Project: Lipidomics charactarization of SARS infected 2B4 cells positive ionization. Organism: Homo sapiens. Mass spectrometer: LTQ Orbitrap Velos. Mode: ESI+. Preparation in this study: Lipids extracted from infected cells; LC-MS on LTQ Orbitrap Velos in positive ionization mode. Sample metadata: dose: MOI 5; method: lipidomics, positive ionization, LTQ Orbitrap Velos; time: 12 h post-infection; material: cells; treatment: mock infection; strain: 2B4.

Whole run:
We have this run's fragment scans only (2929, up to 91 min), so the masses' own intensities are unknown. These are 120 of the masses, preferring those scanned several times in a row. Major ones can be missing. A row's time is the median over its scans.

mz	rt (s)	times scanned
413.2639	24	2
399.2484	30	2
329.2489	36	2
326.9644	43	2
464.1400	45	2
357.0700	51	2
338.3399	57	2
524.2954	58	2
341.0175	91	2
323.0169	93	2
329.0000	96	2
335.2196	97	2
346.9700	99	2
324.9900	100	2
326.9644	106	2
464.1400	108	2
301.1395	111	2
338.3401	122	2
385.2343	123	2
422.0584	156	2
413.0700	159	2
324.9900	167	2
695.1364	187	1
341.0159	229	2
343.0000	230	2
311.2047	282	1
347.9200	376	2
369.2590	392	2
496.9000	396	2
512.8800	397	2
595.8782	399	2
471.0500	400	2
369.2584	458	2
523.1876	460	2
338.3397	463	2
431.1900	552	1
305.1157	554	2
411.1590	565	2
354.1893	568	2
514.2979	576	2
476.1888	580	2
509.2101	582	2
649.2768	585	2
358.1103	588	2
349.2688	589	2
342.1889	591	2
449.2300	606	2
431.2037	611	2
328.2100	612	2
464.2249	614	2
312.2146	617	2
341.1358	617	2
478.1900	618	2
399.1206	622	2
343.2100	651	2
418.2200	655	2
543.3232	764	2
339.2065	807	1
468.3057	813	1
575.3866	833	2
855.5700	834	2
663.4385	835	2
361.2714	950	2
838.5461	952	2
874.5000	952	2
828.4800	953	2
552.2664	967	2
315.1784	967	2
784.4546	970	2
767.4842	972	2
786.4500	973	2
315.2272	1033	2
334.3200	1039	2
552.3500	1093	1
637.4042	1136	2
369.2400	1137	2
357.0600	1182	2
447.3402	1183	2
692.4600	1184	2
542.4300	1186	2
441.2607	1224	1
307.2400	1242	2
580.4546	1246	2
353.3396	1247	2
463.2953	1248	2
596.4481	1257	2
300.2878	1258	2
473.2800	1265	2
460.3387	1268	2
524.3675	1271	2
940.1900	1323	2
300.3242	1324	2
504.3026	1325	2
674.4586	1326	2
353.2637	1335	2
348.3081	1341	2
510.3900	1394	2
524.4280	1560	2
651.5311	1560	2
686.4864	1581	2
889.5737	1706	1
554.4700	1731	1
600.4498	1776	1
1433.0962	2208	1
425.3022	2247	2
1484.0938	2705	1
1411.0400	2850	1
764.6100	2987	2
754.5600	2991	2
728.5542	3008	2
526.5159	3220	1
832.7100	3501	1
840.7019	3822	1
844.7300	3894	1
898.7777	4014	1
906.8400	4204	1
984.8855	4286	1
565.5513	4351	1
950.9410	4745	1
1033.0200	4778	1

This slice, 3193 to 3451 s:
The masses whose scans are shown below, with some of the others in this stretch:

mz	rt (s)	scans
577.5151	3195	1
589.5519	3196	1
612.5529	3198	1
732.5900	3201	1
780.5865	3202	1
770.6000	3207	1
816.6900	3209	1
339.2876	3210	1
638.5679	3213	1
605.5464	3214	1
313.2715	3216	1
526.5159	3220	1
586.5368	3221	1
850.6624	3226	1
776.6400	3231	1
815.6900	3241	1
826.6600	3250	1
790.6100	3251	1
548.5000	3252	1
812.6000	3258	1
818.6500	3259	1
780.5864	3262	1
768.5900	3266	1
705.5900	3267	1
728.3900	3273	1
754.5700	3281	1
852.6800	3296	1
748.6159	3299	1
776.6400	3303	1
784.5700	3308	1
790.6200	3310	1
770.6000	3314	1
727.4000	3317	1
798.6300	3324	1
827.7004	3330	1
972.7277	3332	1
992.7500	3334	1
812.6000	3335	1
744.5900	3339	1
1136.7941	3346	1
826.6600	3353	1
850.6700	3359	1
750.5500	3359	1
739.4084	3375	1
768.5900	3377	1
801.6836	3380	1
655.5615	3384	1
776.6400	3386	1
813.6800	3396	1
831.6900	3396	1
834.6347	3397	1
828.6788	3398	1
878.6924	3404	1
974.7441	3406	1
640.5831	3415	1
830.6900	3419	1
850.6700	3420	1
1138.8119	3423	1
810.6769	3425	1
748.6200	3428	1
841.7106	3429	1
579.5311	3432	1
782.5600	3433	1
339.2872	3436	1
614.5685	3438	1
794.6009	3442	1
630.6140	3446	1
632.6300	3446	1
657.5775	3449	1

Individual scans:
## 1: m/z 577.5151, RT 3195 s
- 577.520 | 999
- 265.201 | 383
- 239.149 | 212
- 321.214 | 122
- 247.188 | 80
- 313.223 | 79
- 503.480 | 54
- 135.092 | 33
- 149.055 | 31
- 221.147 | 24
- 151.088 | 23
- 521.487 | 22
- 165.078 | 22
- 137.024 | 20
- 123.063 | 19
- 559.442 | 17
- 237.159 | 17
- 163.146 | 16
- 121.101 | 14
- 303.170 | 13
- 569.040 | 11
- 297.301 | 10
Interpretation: The ion is C37H69O4+. A better scan would help confirm this.

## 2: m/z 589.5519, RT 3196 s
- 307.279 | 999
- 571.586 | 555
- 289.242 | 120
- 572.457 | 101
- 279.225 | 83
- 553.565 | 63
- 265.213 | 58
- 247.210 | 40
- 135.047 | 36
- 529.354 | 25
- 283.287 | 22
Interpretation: The ion is C39H73O3+. A better scan would help confirm this. Much of the strong signal is not assigned to this ion.

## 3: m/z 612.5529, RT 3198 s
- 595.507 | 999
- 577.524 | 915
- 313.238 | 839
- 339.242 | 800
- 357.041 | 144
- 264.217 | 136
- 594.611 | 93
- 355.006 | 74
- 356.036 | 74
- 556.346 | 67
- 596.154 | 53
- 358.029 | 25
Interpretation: Best ion formula, uncertain: C37H74NO5+.

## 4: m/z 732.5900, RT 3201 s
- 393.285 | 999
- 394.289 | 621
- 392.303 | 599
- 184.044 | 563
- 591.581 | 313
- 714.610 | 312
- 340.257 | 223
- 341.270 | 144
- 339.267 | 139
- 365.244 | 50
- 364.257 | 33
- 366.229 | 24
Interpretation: Best ion formula, uncertain: C41H83NO7P+. A better scan would help confirm this. (p = 0.76).
Annotated peaks: 340.257 = C16H39NO4P+

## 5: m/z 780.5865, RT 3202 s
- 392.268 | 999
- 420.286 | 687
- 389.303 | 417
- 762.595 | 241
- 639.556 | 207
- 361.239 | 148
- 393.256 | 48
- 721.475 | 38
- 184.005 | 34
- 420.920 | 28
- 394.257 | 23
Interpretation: Best ion formula, uncertain: C45H83NO7P+. (p = 0.85). Class: Glycerophospholipids. A better scan would help confirm this.
Annotated peaks: 389.303 = C25H41O3+

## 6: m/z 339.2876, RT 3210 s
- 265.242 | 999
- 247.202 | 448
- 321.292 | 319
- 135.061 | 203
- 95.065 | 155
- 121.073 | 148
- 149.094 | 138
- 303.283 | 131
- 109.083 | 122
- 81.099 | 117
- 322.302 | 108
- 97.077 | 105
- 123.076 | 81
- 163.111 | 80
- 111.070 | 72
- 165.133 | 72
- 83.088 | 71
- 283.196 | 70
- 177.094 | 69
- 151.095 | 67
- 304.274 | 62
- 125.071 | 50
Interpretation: The ion is C21H39O3+. A better scan would help confirm this. Much of the strong signal is not assigned to this ion.

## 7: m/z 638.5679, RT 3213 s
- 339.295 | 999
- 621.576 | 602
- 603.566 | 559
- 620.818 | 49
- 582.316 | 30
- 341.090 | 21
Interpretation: The ion is C39H76NO5+. A better scan would help confirm this. Much of the strong signal is not assigned to this ion.

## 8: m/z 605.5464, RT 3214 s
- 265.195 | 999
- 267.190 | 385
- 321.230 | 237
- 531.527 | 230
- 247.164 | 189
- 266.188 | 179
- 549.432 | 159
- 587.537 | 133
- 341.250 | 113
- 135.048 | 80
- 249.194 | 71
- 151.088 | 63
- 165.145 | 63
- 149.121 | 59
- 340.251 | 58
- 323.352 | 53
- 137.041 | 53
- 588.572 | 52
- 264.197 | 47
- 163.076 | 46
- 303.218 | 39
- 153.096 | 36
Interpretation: The ion is C39H73O4+. A better scan would help confirm this.

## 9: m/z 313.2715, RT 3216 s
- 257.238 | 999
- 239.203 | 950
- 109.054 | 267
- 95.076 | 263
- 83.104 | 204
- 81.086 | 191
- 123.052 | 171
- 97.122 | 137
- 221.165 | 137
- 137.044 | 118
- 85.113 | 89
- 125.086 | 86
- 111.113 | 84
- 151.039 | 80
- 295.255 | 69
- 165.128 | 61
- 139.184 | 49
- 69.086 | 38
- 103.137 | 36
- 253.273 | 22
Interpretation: Best ion formula, uncertain: C19H37O3+. A better scan would help confirm this. Much of the strong signal is not assigned to this ion.

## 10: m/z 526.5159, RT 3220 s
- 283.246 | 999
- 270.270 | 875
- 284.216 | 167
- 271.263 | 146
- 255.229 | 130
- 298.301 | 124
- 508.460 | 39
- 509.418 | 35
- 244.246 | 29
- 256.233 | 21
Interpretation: The ion is C33H68NO3+. A better scan would help confirm this. (p = 0.94).
Annotated peaks: 255.229 = C16H31O2+; 271.263 = C17H35O2+

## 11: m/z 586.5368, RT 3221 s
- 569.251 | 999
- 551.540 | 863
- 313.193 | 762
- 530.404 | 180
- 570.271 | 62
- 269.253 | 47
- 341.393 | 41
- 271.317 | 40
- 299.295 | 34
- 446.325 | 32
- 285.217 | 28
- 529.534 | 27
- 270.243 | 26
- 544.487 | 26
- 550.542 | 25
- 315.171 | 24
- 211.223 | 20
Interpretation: Best ion formula, uncertain: C35H72NO5+. A better scan would help confirm this. Much of the strong signal is not assigned to this ion.

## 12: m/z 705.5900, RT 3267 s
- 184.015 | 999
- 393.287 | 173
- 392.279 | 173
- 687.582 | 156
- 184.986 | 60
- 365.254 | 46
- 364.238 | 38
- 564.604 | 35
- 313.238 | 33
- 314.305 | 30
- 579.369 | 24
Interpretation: Losses from the precursor: H2O to 687.582. Tentative formulas, best first: C39H82N2O6P+, score 0.38.

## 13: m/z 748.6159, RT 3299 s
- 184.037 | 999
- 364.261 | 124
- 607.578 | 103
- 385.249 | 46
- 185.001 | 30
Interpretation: Lipid PC O-34:0 (C42H86NO7P, [M+H]+); chains and positions are not fixed. (p = 0.90)

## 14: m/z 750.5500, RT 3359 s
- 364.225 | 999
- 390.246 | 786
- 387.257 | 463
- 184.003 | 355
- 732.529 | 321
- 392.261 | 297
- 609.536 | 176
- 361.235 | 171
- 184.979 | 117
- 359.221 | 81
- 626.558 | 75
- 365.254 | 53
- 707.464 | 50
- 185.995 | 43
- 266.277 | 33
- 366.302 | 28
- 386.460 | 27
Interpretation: Losses from the precursor: C2H8NO4P to 609.536. Tentative formulas, best first: C43H76NO9+, score 0.30.

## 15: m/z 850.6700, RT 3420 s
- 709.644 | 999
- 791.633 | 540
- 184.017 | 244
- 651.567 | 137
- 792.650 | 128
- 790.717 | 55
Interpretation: Best ion formula, uncertain: C50H93NO7P+. A better scan would help confirm this. (p = 0.70).
Annotated peaks: 184.017 = C7H7NO3P+; 709.644 = C48H85O3+; 791.633 = C48H88O6P+ (loss of C2H5NO)

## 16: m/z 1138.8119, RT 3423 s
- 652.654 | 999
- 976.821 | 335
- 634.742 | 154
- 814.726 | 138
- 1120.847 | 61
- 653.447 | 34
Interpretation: Best ion formula, uncertain: C60H116NO18+. A better scan would help confirm this. (p = 0.70).
Annotated peaks: 652.654 = C42H86NO3+

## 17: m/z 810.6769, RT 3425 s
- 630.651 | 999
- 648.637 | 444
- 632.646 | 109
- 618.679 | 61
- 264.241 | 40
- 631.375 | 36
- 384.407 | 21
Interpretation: C48H92NO8+; most likely C48H91NO8 as [M+H]+. No structure assigned. (p = 0.90). Class: Sphingolipids. A better scan would help confirm this.
Annotated peaks: 630.651 = C43H84NO+; 648.637 = C46H82N+

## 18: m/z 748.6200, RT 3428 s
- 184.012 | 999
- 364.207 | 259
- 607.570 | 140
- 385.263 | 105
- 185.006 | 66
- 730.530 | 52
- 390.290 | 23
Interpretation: Best ion formula, uncertain: C42H87NO7P+. A better scan would help confirm this. (p = 0.74).
Annotated peaks: 607.570 = C39H75O4+

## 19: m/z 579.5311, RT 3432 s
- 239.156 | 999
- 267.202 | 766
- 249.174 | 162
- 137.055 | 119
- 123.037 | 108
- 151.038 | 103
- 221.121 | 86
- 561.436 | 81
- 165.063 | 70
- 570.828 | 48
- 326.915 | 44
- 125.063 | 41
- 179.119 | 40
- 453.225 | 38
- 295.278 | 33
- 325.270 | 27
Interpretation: The ion is C37H71O4+. A better scan would help confirm this.

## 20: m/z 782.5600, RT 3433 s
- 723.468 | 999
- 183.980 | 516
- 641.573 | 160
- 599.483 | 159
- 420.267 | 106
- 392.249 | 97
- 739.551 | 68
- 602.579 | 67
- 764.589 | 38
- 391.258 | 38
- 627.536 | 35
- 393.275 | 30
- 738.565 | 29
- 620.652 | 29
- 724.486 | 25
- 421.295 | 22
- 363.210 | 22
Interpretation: Best ion formula, uncertain: C42H82NNaO8P+. A better scan would help confirm this. Much of the strong signal is not assigned to this ion.

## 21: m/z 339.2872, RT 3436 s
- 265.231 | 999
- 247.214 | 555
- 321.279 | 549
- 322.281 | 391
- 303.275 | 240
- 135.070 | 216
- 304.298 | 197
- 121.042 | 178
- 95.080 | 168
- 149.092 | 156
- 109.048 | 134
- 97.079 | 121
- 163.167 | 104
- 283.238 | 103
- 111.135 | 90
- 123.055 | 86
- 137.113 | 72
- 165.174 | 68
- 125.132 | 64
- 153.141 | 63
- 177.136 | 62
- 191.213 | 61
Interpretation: The ion is C21H39O3+. A better scan would help confirm this. Much of the strong signal is not assigned to this ion.

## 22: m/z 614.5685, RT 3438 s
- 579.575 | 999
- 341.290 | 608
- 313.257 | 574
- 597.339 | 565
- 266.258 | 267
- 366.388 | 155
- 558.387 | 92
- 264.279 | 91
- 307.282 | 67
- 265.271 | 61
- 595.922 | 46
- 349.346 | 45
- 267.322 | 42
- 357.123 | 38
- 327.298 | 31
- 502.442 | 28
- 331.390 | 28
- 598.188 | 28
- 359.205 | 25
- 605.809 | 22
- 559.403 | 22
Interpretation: Best ion formula, uncertain: C37H76NO5+. A better scan would help confirm this. (p = 0.80)

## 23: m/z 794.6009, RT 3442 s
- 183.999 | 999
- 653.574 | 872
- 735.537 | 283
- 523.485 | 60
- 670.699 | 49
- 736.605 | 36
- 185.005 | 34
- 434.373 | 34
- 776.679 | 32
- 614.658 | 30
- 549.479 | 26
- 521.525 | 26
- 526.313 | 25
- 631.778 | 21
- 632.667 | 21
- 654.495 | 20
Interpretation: Tentatively the lipid PC O-38:5 (C46H84NO7P, [M+H]+). A better scan would help confirm this. (p = 0.64).
Annotated peaks: 183.999 = C3H7NO6P+; 523.485 = C37H63O+; 735.537 = C43H76O7P+ (loss of C3H9N)

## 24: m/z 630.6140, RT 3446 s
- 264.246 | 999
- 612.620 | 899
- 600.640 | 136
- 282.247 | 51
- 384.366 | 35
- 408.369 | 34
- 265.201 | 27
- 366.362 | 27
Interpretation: The ion is C42H80NO2+. A better scan would help confirm this.

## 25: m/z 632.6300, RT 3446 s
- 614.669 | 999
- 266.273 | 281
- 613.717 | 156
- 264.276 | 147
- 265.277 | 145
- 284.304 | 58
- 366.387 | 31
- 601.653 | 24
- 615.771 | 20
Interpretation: The ion is C42H82NO2+. A better scan would help confirm this. Much of the strong signal is not assigned to this ion.

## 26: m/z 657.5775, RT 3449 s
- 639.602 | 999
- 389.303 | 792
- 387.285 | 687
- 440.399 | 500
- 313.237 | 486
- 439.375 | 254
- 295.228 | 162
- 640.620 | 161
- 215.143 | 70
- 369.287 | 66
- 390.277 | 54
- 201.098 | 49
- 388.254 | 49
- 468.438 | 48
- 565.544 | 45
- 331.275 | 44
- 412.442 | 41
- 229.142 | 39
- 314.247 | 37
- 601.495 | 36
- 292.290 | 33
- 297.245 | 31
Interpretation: The ion is C43H77O4+. (p = 0.98). Class: Glycerolipids. A better scan would help confirm this.
Annotated peaks: 215.143 = C15H19O+; 295.228 = C18H31O3+; 313.237 = C18H33O4+; 387.285 = C25H39O3+; 389.303 = C25H41O3+; 439.375 = C27H51O4+

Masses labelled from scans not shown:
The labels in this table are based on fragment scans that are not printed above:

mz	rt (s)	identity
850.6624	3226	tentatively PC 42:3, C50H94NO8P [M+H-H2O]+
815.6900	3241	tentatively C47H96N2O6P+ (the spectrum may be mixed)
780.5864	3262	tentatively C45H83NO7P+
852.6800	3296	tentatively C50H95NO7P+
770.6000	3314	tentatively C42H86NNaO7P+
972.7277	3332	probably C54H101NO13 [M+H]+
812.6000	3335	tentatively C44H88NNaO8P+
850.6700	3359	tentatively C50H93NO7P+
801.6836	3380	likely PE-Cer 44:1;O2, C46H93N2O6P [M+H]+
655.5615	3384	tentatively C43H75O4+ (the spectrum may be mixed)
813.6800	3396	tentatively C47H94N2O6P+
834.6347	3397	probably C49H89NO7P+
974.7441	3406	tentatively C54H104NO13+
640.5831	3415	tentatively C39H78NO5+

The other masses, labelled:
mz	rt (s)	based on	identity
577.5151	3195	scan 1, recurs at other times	probably C37H69O4+ (perhaps background, or a peak's tail)
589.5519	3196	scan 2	probably C39H73O3+ (the spectrum may be mixed)
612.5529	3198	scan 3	tentatively C37H74NO5+
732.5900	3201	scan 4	tentatively C41H83NO7P+
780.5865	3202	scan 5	tentatively C45H83NO7P+
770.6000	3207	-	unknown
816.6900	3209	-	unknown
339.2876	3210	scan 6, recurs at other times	probably C21H39O3+ (the spectrum may be mixed) (perhaps background, or a peak's tail)
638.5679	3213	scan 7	probably C39H76NO5+ (the spectrum may be mixed)
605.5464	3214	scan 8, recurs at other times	probably C39H73O4+ (perhaps background, or a peak's tail)
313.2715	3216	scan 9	tentatively C19H37O3+ (the spectrum may be mixed)
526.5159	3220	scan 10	probably C33H68NO3+
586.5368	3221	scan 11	tentatively C35H72NO5+ (the spectrum may be mixed)
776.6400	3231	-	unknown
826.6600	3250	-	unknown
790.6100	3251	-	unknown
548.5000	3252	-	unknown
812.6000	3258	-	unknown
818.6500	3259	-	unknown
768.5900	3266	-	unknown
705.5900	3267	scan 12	unknown
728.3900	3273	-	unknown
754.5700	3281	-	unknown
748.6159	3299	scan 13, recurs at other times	PC O-34:0, C42H86NO7P [M+H]+ (perhaps background, or a peak's tail)
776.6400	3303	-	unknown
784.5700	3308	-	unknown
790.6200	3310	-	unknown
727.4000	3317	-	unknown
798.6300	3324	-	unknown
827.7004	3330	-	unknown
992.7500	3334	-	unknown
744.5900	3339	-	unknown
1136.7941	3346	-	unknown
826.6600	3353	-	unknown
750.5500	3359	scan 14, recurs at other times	unknown (perhaps background, or a peak's tail)
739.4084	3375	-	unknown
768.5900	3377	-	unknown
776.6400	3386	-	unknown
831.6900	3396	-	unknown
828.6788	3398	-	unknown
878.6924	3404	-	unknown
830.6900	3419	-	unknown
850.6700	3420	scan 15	tentatively C50H93NO7P+
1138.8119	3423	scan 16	tentatively C60H116NO18+
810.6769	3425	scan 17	probably C48H91NO8 [M+H]+
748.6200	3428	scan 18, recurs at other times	tentatively C42H87NO7P+ (perhaps background, or a peak's tail)
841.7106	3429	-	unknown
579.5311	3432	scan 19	probably C37H71O4+
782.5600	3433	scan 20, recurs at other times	tentatively C42H82NNaO8P+ (the spectrum may be mixed) (perhaps background, or a peak's tail)
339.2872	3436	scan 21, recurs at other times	probably C21H39O3+ (the spectrum may be mixed) (perhaps background, or a peak's tail)
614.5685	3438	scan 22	tentatively C37H76NO5+
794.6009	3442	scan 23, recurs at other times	tentatively PC O-38:5, C46H84NO7P [M+H]+ (perhaps background, or a peak's tail)
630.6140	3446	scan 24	probably C42H80NO2+
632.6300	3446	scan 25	probably C42H82NO2+ (the spectrum may be mixed)
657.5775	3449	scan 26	probably C43H77O4+